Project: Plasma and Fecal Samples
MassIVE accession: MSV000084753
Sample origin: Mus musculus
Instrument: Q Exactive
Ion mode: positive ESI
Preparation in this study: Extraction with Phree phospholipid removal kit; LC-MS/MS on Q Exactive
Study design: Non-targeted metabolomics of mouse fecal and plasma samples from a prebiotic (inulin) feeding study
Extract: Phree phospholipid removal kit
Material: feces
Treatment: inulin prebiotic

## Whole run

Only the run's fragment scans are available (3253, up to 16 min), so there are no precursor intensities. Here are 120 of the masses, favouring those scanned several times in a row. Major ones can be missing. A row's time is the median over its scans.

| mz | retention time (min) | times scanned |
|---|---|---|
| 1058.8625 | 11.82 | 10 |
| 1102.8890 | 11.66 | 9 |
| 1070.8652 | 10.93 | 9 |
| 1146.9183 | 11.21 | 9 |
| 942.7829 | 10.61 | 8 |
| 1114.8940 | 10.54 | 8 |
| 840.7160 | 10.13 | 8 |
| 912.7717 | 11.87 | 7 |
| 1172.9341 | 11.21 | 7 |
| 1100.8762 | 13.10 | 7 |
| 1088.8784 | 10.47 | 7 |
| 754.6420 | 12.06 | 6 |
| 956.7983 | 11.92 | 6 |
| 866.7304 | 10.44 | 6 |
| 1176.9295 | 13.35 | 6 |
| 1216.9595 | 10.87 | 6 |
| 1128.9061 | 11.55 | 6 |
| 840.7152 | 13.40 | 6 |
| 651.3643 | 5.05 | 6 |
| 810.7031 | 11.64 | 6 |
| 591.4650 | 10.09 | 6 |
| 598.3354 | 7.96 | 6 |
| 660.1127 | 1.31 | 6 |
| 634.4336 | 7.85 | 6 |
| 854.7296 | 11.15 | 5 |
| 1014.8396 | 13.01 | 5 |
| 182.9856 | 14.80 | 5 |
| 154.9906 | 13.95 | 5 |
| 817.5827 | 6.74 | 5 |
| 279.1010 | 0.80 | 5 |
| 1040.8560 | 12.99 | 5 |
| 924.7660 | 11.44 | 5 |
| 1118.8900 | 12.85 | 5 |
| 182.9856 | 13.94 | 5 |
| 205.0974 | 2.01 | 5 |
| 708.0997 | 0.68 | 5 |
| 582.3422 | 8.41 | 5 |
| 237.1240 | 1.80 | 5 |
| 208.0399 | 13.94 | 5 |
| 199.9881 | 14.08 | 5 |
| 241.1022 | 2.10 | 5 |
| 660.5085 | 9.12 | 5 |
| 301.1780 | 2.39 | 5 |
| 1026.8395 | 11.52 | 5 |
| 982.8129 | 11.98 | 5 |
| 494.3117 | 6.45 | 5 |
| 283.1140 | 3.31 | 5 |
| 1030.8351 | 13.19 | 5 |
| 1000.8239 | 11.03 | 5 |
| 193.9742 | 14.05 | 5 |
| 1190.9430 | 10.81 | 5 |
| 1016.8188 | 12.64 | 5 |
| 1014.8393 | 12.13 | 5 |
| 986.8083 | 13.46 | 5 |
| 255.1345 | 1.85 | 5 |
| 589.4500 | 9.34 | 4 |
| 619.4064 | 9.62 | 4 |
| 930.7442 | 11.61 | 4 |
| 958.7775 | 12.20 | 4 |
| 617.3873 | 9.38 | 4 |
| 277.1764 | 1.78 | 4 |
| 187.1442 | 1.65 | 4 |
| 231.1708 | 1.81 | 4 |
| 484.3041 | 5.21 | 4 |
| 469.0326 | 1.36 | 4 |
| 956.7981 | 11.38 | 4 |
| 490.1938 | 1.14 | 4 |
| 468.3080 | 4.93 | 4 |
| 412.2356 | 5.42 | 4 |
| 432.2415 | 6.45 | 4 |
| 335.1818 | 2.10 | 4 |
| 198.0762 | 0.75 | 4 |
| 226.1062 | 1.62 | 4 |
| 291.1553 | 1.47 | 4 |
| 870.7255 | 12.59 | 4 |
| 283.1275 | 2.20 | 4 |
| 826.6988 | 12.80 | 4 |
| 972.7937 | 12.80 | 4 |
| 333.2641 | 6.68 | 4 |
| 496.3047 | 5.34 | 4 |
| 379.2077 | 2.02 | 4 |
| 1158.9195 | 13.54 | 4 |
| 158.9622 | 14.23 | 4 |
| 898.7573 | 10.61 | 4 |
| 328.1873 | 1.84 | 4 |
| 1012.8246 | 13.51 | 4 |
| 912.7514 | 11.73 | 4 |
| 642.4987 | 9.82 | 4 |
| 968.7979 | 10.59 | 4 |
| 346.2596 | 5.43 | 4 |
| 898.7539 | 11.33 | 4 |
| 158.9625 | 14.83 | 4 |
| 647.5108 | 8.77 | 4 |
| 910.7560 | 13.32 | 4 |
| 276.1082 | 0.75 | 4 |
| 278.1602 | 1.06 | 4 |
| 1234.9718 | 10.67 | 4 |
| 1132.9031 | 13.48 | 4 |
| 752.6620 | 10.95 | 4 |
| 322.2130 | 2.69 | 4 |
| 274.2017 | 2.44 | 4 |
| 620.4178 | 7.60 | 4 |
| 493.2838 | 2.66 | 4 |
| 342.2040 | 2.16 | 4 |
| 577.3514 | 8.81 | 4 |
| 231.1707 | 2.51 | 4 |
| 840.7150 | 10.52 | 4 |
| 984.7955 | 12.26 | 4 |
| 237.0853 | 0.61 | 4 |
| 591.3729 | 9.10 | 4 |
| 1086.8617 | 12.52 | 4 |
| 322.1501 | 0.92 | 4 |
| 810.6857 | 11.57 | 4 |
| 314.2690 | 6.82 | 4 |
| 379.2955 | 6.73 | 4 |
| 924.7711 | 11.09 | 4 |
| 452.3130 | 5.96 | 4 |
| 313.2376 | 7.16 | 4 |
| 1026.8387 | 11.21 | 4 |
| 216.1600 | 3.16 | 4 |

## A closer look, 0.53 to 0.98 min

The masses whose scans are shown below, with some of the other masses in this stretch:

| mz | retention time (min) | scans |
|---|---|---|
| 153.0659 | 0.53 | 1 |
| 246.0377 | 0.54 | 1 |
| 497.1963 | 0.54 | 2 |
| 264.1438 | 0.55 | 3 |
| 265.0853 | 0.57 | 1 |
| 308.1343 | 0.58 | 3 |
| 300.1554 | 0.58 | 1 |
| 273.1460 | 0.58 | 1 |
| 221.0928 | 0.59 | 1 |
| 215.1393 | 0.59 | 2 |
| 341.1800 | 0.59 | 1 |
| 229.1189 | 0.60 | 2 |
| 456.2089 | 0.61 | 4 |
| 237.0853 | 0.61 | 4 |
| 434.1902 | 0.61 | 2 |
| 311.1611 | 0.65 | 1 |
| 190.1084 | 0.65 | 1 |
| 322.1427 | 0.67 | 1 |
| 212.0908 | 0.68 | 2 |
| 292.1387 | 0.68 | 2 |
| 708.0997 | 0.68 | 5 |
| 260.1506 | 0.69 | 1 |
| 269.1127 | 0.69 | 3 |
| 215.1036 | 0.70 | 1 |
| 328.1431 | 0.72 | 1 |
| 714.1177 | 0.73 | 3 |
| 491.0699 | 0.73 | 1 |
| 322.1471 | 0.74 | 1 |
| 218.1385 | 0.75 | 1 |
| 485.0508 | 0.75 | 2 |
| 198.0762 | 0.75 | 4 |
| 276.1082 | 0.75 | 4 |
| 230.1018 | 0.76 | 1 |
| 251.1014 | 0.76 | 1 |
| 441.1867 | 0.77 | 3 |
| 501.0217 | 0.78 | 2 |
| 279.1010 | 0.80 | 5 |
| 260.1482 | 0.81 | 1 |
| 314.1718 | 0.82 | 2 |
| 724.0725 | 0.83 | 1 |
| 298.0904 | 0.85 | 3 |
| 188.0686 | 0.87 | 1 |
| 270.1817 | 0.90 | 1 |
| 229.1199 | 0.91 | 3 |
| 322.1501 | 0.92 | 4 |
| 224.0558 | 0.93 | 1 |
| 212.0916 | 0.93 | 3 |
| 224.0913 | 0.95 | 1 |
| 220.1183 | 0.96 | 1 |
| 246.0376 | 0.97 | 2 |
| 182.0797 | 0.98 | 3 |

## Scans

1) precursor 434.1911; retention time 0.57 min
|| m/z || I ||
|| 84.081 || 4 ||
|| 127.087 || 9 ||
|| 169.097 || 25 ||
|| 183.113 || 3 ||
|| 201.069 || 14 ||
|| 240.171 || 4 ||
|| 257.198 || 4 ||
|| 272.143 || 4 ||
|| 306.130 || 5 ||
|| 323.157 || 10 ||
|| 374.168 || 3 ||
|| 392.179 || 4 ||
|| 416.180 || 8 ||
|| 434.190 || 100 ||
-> C17H32N5O4S2+; most likely C17H31N5O4S2 as [M+H]+. No structure assigned. Likely class: Carboxylic acids and derivatives.
Peak formulas, by exact mass: 84.081 C5H10N+ | 127.087 C6H11N2O+ | 169.097 C8H13N2O2+ | 183.113 C9H15N2O2+ | 240.171 C12H22N3O2+ | 257.198 C12H25N4O2+ | 272.143 C12H22N3O2S+ | 306.130 C12H24N3O2S2+ | 323.157 C12H27N4O2S2+ | 374.168 C15H28N5O2S2+ (C2H4O2 lost) | 392.179 C15H30N5O3S2+ (C2H2O lost) | 416.180 C17H30N5O3S2+ (H2O lost) | 434.190 C17H32N5O4S2+ (precursor)

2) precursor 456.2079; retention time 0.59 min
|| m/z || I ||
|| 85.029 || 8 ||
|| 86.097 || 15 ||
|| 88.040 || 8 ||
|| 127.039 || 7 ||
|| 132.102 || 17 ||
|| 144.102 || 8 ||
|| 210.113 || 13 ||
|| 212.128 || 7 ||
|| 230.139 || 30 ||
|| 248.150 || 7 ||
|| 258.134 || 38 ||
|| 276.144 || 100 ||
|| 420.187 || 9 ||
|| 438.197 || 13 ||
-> Ion formula C18H34NO12+; adduct and structure open.
Peak formulas, by exact mass: 85.029 C4H5O2+ | 86.097 C5H12N+ | 88.040 C3H6NO2+ | 127.039 C6H7O3+ | 132.102 C6H14NO2+ | 144.102 C7H14NO2+ | 210.113 C11H16NO3+ | 212.128 C11H18NO3+ | 230.139 C11H20NO4+ | 248.150 C11H22NO5+ | 258.134 C12H20NO5+ | 276.144 C12H22NO6+ | 420.187 C18H30NO10+ (2 H2O lost) | 438.197 C18H32NO11+ (H2O lost)

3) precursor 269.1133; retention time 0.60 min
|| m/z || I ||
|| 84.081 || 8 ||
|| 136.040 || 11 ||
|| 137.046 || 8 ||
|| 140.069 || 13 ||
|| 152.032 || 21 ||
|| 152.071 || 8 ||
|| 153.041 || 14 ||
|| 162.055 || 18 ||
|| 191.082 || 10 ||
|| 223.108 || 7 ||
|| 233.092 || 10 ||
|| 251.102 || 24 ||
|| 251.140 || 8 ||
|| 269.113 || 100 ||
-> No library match. No formula scored well. Losses from the precursor: H2O to 251.102, 2 H2O to 233.092, CH2O2 to 223.108. Small ions: 84.081 C5H10N+.

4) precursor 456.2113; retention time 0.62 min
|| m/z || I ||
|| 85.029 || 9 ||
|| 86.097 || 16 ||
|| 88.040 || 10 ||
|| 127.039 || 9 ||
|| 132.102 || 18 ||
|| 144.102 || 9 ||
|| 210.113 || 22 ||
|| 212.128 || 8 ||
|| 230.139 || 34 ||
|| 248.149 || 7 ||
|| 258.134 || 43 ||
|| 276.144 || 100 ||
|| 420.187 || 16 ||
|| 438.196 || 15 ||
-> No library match. No formula scored well. Small ions: 132.102 C6H14NO2+, 127.039 C6H7O3+, 88.040 C3H6NO2+, 86.097 C5H12N+, 85.029 C4H5O2+.

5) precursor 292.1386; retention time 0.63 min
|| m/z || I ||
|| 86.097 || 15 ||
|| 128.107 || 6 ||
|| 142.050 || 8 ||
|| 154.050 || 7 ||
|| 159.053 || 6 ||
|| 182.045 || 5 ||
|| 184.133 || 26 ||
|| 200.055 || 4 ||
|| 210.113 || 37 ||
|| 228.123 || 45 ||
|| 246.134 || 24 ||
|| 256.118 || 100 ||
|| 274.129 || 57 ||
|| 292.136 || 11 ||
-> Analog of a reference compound (CC(C)CC(NC(C=O)C(O)C(O)C(O)CO)C(=O)O); mass difference -2.0157, -H2. So [M+H]+ of C12H21NO7. The formula is firmer than the structure.
Peak formulas, by exact mass: 86.097 C5H12N+ | 128.107 C7H14NO+ | 142.050 C6H8NO3+ | 154.050 C7H8NO3+ | 184.133 C10H18NO2+ | 210.113 C11H16NO3+ | 228.123 C11H18NO4+ (CH2O2 + H2O lost) | 246.134 C11H20NO5+ (CH2O2 lost) | 256.118 C12H18NO5+ (2 H2O lost) | 274.129 C12H20NO6+ (H2O lost)

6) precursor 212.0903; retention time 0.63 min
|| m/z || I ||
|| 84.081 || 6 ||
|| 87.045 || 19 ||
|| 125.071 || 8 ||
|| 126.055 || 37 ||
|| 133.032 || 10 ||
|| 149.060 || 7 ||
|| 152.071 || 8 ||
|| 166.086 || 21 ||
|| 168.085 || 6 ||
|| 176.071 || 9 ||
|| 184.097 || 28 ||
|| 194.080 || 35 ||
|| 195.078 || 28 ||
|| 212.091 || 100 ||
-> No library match. No formula scored well. Losses from the precursor: H2O to 194.080, CH2O2 to 166.086. Small ions: 152.071 C8H10NO2+, 126.055 C6H8NO2+, 87.045 C4H7O2+, 84.081 C5H10N+.

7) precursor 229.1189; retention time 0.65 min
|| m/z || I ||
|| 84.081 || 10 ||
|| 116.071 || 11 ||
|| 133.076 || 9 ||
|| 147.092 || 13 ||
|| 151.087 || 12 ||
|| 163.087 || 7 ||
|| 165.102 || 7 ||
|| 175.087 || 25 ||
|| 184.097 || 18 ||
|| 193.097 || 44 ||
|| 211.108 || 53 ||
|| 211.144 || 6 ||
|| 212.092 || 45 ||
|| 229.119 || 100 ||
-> C10H17N2O4+; most likely C10H16N2O4 as [M+H]+. No structure assigned. Likely class: Diazines.
Peak formulas, by exact mass: 84.081 C5H10N+ | 116.071 C5H10NO2+ | 133.076 C8H9N2+ | 147.092 C9H11N2+ | 151.087 C8H11N2O+ (C2H6O3 lost) | 163.087 C9H11N2O+ | 165.102 C9H13N2O+ (CH2O2 + H2O lost) | 175.087 C10H11N2O+ (3 H2O lost) | 184.097 C9H14NO3+ (CH3NO lost) | 193.097 C10H13N2O2+ (2 H2O lost) | 211.108 C10H15N2O3+ (H2O lost) | 212.092 C10H14NO4+ (NH3 lost) | 229.119 C10H17N2O4+ (precursor)

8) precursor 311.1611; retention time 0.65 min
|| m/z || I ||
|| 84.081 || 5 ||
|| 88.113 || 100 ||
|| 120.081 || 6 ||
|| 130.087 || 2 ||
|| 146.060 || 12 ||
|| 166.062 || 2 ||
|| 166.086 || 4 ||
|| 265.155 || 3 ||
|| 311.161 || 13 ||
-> C15H23N2O5+; most likely C15H22N2O5 as [M+H]+. No structure assigned.
Ranked candidates for C15H22N2O5 [M+H]+: NCCCCC(NC(Cc1ccc(O)cc1)C(=O)O)C(=O)O, p=0.40 | NC(CCCCNC(Cc1ccc(O)cc1)C(=O)O)C(=O)O, p=0.23 | other, p=0.37
Peak formulas, by exact mass: 84.081 C5H10N+ | 88.113 C5H14N+ | 120.081 C8H10N+ | 146.060 C9H8NO+ | 166.086 C9H12NO2+ | 311.161 C15H23N2O5+ (precursor)

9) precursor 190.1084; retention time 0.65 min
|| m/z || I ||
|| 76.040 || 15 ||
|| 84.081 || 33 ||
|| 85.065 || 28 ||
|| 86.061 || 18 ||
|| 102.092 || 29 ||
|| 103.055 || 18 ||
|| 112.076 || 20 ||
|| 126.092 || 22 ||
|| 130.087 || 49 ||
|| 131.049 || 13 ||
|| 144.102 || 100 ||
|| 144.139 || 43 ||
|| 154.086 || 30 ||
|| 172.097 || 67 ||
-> Ion formula C8H16NO4+; adduct and structure open.
Peak formulas, by exact mass: 76.040 C2H6NO2+ | 84.081 C5H10N+ | 85.065 C5H9O+ | 86.061 C4H8NO+ | 102.092 C5H12NO+ (C3H4O3 lost) | 112.076 C6H10NO+ (C2H6O3 lost) | 126.092 C7H12NO+ (CH2O2 + H2O lost) | 130.087 C6H12NO2+ (C2H4O2 lost) | 144.102 C7H14NO2+ (CH2O2 lost) | 154.086 C8H12NO2+ (2 H2O lost) | 172.097 C8H14NO3+ (H2O lost)

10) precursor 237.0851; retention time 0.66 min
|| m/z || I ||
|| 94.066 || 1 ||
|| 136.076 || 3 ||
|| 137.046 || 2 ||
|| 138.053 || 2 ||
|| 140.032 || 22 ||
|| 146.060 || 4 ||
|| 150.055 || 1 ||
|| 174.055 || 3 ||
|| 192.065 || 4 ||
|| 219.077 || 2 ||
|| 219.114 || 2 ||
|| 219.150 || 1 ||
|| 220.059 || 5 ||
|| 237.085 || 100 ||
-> Tentative composition C9H14N2NaO4+.
Ranked candidates for C9H14N2O4 [M+Na]+: NC(=O)CCC(=O)N1CCCC1C(=O)O (in silico), p=0.12 | other, p=0.88
Peak formulas, by exact mass: 94.066 C6H8N+ | 136.076 C8H10NO+ | 138.053 C5H9NNaO2+ (C4H5NO2 lost) | 140.032 C4H7NNaO3+ (C5H7NO lost) | 146.060 C9H8NO+ | 150.055 C8H8NO2+ | 220.059 C9H11NNaO4+ (NH3 lost) | 237.085 C9H14N2NaO4+ (precursor)

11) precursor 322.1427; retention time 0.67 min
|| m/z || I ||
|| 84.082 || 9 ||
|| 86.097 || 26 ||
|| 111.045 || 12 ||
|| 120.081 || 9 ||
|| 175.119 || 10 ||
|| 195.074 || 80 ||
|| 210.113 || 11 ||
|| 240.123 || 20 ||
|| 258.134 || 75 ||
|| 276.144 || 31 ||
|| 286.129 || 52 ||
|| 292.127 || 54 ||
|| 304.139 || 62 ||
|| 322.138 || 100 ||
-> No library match. No formula scored well. Small ions: 120.081 C8H10N+, 111.045 C6H7O2+, 86.097 C5H12N+, 84.082 C5H10N+.

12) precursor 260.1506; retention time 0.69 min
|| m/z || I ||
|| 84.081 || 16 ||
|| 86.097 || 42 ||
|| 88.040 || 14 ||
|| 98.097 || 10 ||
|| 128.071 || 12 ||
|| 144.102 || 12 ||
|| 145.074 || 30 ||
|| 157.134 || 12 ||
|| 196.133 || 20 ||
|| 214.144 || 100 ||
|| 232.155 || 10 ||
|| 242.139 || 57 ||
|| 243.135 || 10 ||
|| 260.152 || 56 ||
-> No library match. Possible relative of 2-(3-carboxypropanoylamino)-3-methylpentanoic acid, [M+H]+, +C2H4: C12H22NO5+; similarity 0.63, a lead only. Candidate ion formulas, none certain: C12H22NO5+ 0.82. If right, neutral C12H21NO5, [M+H]+. If C12H22NO5+: assigned product ions: 242.139 C12H20NO4+, 232.155 C11H22NO4+, 214.144 C11H20NO3+, 196.133 C11H18NO2+, 144.102 C7H14NO2+, 128.071 C6H10NO2+, 98.097 C6H12N+, 88.040 C3H6NO2+, 86.097 C5H12N+, 84.081 C5H10N+.

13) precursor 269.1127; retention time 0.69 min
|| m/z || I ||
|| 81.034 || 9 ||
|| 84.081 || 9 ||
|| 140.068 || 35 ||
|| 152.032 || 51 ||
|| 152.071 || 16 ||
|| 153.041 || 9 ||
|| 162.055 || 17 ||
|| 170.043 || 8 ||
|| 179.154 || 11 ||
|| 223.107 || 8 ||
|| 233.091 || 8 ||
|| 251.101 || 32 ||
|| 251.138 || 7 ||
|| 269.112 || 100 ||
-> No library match. No formula scored well. Losses from the precursor: 2 H2O to 233.091, CH2O2 to 223.107. Small ions: 84.081 C5H10N+, 81.034 C5H5O+.

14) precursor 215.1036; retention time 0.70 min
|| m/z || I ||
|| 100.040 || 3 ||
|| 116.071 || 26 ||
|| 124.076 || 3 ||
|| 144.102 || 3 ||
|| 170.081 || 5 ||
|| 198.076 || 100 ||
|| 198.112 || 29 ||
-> C9H15N2O4+; most likely C9H14N2O4 as [M+H]+. No structure assigned. Likely class: Carboxylic acids and derivatives.
Ranked candidates for C9H14N2O4 [M+H]+: NC(=O)CCC(=O)N1CCCC1C(=O)O (in silico), p=0.22 | other, p=0.78
Peak formulas, by exact mass: 116.071 C5H10NO2+ (C4H5NO2 lost) | 170.081 C8H12NO3+ (CH3NO lost) | 198.076 C9H12NO4+ (NH3 lost)

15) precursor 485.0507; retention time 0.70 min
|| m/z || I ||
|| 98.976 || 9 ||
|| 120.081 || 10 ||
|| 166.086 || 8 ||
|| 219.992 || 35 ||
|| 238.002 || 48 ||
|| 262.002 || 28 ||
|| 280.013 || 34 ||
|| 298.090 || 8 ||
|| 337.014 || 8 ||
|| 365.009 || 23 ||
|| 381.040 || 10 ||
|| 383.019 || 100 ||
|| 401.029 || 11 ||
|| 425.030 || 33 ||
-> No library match. No formula scored well. Losses from the precursor: C2H4O2 to 425.030. Small ions: 120.081 C8H10N+.

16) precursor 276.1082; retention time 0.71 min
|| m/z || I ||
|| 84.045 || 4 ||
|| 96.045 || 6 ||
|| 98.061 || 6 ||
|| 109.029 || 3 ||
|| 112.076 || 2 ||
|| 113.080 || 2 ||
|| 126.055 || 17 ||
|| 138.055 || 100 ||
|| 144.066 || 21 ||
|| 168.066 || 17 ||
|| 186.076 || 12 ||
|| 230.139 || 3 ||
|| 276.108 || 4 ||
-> Ion formula C11H18NO7+; adduct and structure open. Likely class: Organooxygen compounds.
Peak formulas, by exact mass: 96.045 C5H6NO+ | 98.061 C5H8NO+ | 126.055 C6H8NO2+ | 138.055 C7H8NO2+ | 144.066 C6H10NO3+ | 168.066 C8H10NO3+ | 186.076 C8H12NO4+ (C3H6O3 lost) | 276.108 C11H18NO7+ (precursor)

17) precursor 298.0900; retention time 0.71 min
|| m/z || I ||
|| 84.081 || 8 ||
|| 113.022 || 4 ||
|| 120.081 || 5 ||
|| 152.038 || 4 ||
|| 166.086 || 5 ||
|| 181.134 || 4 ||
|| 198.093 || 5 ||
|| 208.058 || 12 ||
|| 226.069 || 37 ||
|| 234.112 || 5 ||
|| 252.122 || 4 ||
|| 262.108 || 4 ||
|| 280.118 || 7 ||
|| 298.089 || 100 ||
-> C11H17NNaO7+; most likely C11H17NO7 as [M+Na]+. No structure assigned.
Ranked candidates for C11H17NO7 [M+Na]+: CC(O)=NC1C2OCC(O2)C(O)C1OC(C)C(=O)O, p=0.28 | CC(=O)NC1C2COC(O2)C(O)C1OC(C)C(=O)O, p=0.08 | C=CC(=O)N(C(C)=O)C1C(O)OC(CO)C(O)C1O, p=0.06 | other, p=0.58
Peak formulas, by exact mass: 84.081 C5H10N+ | 113.022 C3H6NaO3+ | 120.081 C8H10N+ | 166.086 C9H12NO2+ | 208.058 C8H11NNaO4+ (C3H6O3 lost) | 226.069 C8H13NNaO5+ (C3H4O2 lost) | 298.089 C11H17NNaO7+ (precursor)

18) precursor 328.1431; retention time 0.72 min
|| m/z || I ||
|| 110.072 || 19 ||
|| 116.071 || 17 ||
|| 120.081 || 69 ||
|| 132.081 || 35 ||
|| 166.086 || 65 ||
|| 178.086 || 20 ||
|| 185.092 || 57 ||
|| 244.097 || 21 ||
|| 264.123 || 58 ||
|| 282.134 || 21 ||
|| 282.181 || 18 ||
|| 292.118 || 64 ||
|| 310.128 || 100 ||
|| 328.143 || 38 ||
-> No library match. No formula scored well. Small ions: 132.081 C9H10N+, 120.081 C8H10N+, 116.071 C5H10NO2+.

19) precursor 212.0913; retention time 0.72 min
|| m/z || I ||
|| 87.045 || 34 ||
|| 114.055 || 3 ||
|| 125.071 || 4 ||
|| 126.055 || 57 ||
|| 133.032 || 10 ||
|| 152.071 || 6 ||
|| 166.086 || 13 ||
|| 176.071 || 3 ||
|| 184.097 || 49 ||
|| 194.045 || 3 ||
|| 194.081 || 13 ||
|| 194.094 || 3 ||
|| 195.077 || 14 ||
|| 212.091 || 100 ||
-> C10H14NO4+; most likely C10H13NO4 as [M+H]+. No structure assigned. This scan alone may not settle the call.
Peak formulas, by exact mass: 87.045 C4H7O2+ | 114.055 C5H8NO2+ (C5H6O2 lost) | 126.055 C6H8NO2+ (C4H6O2 lost) | 152.071 C8H10NO2+ (C2H4O2 lost) | 176.071 C10H10NO2+ (2 H2O lost) | 184.097 C9H14NO3+ (CO lost) | 194.081 C10H12NO3+ (H2O lost) | 212.091 C10H14NO4+ (precursor)

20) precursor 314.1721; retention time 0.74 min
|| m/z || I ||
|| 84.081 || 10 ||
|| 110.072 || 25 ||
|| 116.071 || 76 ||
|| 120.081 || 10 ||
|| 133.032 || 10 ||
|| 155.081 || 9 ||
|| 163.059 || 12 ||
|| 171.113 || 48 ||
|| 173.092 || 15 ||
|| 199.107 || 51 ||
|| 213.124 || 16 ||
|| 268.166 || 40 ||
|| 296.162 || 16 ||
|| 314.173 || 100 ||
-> Tentatively Thr-Pro-Pro, CC(O)C(N)C(=O)N1CCCC1C(=O)N1CCCC1C(=O)O or a related isomer (C14H23N3O5, [M+H]+).
Ranked candidates for C14H23N3O5 [M+H]+: Thr-Pro-Pro, CC(O)C(N)C(=O)N1CCCC1C(=O)N1CCCC1C(=O)O, p=0.41 | Pro-Thr-Pro, CC(O)C(NC(=O)C1CCCN1)C(=O)N1CCCC1C(=O)O, p=0.04 | other, p=0.55
Peak formulas, by exact mass: 84.081 C5H10N+ | 110.072 C5H8N3+ | 116.071 C5H10NO2+ | 120.081 C8H10N+ | 155.081 C7H11N2O2+ | 171.113 C8H15N2O2+ | 173.092 C7H13N2O3+ | 199.107 C9H15N2O3+ | 213.124 C10H17N2O3+ | 268.166 C13H22N3O3+ (CH2O2 lost) | 296.162 C14H22N3O4+ (H2O lost) | 314.173 C14H24N3O5+ (precursor)

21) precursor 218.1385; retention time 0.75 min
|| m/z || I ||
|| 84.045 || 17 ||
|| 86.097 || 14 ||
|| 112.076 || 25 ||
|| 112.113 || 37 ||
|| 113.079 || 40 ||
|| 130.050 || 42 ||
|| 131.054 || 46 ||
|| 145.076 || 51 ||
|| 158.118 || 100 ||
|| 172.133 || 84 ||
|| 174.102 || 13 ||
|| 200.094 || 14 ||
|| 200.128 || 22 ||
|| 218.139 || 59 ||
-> Ion formula C10H20NO4+; adduct and structure open. Likely class: Carboxylic acids and derivatives.
Peak formulas, by exact mass: 84.045 C4H6NO+ | 86.097 C5H12N+ | 112.076 C6H10NO+ | 112.113 C7H14N+ | 130.050 C5H8NO3+ (C5H12O lost) | 158.118 C8H16NO2+ (C2H4O2 lost) | 172.133 C9H18NO2+ (CH2O2 lost) | 200.128 C10H18NO3+ (H2O lost) | 218.139 C10H20NO4+ (precursor)

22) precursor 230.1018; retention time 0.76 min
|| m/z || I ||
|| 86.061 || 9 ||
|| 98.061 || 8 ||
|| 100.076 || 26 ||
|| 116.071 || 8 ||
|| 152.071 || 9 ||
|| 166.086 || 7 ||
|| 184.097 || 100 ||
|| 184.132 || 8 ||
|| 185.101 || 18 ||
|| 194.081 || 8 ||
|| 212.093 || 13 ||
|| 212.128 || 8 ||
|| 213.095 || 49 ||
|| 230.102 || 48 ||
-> Tentative composition C10H16NO5+. Likely class: Carboxylic acids and derivatives.
Peak formulas, by exact mass: 86.061 C4H8NO+ | 98.061 C5H8NO+ | 100.076 C5H10NO+ | 116.071 C5H10NO2+ | 152.071 C8H10NO2+ (C2H6O3 lost) | 166.086 C9H12NO2+ (CH2O2 + H2O lost) | 184.097 C9H14NO3+ (CH2O2 lost) | 194.081 C10H12NO3+ (2 H2O lost) | 212.093 C10H14NO4+ (H2O lost) | 230.102 C10H16NO5+ (precursor)

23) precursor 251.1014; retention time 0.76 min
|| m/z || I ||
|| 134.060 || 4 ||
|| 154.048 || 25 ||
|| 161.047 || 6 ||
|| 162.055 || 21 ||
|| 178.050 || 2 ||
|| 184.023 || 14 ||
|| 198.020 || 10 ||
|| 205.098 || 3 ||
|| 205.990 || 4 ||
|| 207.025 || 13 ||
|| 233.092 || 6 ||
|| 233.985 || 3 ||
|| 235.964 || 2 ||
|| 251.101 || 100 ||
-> C10H16N2NaO4+; most likely C10H16N2O4 as [M+Na]+. No structure assigned. Likely class: Carboxylic acids and derivatives. Another ion of the same compound would help confirm this.
Peak formulas, by exact mass: 134.060 C8H8NO+ | 154.048 C5H9NNaO3+ (C5H7NO lost) | 161.047 C9H7NO2+• | 162.055 C9H8NO2+ | 178.050 C9H8NO3+ | 251.101 C10H16N2NaO4+ (precursor)

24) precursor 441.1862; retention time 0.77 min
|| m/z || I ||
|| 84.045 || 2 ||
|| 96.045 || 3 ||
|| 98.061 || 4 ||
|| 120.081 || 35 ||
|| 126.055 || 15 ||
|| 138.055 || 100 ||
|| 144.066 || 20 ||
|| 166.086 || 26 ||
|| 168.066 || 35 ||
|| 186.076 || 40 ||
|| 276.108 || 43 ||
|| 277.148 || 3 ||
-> C20H29N2O9+; most likely C20H28N2O9 as [M+H]+. No structure assigned.
Peak formulas, by exact mass: 98.061 C5H8NO+ | 120.081 C8H10N+ | 126.055 C6H8NO2+ | 138.055 C7H8NO2+ | 144.066 C6H10NO3+ | 166.086 C9H12NO2+ | 168.066 C8H10NO3+ | 186.076 C8H12NO4+ | 276.108 C11H18NO7+

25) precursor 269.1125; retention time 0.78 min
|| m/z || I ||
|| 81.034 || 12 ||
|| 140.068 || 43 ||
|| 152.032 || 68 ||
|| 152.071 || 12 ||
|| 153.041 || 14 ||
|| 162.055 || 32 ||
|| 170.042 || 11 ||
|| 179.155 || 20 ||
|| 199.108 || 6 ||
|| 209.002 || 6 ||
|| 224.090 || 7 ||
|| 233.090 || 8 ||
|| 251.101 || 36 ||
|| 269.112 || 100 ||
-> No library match. No formula scored well. Small ions: 81.034 C5H5O+.

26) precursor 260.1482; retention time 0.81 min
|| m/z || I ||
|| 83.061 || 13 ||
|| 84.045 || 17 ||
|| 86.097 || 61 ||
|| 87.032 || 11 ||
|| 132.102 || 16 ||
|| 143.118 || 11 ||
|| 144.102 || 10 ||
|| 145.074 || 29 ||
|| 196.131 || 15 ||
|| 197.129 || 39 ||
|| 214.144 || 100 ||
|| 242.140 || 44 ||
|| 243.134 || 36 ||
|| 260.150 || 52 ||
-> Tentative composition C12H22NO5+.
Peak formulas, by exact mass: 84.045 C4H6NO+ | 86.097 C5H12N+ | 132.102 C6H14NO2+ | 144.102 C7H14NO2+ | 214.144 C11H20NO3+ (CH2O2 lost) | 242.140 C12H20NO4+ (H2O lost) | 260.150 C12H22NO5+ (precursor)

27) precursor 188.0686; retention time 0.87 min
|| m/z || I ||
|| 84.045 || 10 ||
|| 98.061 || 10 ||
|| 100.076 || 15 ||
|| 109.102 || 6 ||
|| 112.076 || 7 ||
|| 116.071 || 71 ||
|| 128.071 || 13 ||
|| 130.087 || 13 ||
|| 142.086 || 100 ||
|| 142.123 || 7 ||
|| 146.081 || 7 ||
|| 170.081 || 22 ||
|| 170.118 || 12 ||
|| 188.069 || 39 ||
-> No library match. No formula scored well. Small ions: 116.071 C5H10NO2+, 112.076 C6H10NO+, 100.076 C5H10NO+, 98.061 C5H8NO+, 84.045 C4H6NO+.

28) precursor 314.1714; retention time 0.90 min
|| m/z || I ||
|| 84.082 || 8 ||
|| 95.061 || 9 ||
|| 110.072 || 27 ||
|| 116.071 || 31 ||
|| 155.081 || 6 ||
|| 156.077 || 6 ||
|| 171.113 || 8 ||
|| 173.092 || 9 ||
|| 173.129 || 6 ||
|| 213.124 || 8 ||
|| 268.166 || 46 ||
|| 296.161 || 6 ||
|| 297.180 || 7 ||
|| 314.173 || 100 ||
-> C14H24N3O5+; most likely C14H23N3O5 as [M+H]+. No structure assigned.
Ranked candidates for C14H23N3O5 [M+H]+: Thr-Pro-Pro, CC(O)C(N)C(=O)N1CCCC1C(=O)N1CCCC1C(=O)O, p=0.41 | Pro-Thr-Pro, CC(O)C(NC(=O)C1CCCN1)C(=O)N1CCCC1C(=O)O, p=0.04 | other, p=0.55
Peak formulas, by exact mass: 84.082 C5H10N+ | 95.061 C5H7N2+ | 110.072 C5H8N3+ | 116.071 C5H10NO2+ | 155.081 C7H11N2O2+ | 156.077 C6H10N3O2+ | 171.113 C8H15N2O2+ | 173.092 C7H13N2O3+ | 173.129 C8H17N2O2+ | 213.124 C10H17N2O3+ | 268.166 C13H22N3O3+ (CH2O2 lost) | 296.161 C14H22N3O4+ (H2O lost) | 314.173 C14H24N3O5+ (precursor)

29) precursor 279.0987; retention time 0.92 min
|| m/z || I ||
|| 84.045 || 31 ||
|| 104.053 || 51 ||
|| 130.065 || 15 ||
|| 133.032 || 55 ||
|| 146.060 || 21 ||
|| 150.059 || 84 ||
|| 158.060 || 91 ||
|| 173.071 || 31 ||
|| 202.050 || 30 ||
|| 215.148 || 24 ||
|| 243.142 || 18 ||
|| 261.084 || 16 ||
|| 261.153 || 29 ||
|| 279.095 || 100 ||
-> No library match. No formula scored well. Small ions: 130.065 C9H8N+, 84.045 C4H6NO+.

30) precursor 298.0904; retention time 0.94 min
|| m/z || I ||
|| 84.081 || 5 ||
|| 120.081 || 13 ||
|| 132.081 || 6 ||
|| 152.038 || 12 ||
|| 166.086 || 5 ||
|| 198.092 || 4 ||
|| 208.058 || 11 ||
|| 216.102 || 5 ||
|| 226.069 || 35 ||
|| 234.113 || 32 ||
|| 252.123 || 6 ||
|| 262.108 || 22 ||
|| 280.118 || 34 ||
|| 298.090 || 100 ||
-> Tentative composition C11H17NNaO7+. This scan alone may not settle the call.

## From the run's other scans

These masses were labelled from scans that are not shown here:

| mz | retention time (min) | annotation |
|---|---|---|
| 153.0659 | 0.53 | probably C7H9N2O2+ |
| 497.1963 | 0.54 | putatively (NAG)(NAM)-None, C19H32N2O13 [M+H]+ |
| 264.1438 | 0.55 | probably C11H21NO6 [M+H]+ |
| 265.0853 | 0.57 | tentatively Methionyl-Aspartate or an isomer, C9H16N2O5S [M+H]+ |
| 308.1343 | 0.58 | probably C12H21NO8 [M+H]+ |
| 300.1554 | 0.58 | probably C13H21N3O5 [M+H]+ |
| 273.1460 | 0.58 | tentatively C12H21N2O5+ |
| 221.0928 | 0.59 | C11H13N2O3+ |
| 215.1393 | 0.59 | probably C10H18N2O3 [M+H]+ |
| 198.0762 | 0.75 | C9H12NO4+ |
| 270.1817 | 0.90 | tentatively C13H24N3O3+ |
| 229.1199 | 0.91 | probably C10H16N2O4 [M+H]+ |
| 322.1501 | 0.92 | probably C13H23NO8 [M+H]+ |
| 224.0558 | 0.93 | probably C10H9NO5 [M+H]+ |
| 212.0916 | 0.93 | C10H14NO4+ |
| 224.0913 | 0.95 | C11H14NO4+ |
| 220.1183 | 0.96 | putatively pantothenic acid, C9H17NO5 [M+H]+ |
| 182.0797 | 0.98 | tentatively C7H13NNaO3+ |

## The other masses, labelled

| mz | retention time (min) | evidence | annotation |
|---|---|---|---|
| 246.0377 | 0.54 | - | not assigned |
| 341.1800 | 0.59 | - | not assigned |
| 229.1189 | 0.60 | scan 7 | probably C10H16N2O4 [M+H]+ |
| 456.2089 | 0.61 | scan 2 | C18H34NO12+ |
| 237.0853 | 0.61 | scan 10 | tentatively C9H14N2NaO4+ |
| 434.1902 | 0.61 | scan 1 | probably C17H31N5O4S2 [M+H]+ |
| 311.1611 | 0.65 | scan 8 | probably C15H22N2O5 [M+H]+ |
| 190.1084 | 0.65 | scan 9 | C8H16NO4+ |
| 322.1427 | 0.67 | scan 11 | not assigned |
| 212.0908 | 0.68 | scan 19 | probably C10H13NO4 [M+H]+ |
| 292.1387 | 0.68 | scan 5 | probably C12H21NO7 [M+H]+ |
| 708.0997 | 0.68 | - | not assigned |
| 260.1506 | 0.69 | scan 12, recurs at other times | not assigned (perhaps background, or a peak's tail) |
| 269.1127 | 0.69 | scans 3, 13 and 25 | not assigned |
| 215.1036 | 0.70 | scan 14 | probably C9H14N2O4 [M+H]+ |
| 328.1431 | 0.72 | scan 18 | not assigned |
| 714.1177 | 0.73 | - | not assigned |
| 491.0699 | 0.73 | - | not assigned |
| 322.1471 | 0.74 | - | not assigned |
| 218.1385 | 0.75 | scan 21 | C10H20NO4+ |
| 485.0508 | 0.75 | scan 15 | not assigned |
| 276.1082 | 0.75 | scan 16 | C11H18NO7+ |
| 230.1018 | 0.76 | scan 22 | tentatively C10H16NO5+ |
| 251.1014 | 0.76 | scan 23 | probably C10H16N2O4 [M+Na]+ |
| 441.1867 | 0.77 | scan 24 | probably C20H28N2O9 [M+H]+ |
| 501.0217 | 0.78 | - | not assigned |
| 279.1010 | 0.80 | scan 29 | not assigned |
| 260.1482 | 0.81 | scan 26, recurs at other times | tentatively C12H22NO5+ (perhaps background, or a peak's tail) |
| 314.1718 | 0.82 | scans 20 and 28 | tentatively Thr-Pro-Pro or an isomer, C14H23N3O5 [M+H]+ |
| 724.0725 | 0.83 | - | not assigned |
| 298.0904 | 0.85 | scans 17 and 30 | probably C11H17NO7 [M+Na]+ |
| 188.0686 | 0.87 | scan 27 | not assigned |
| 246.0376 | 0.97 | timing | probably [M+Na]+ of the molecule that gives 224.0558 (C10H9NO5) |

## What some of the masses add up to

- At 0.93 min, 2 masses probably come from one molecule, C10H9NO5: 224.0558 [M+H]+ and 246.0376 [M+Na]+.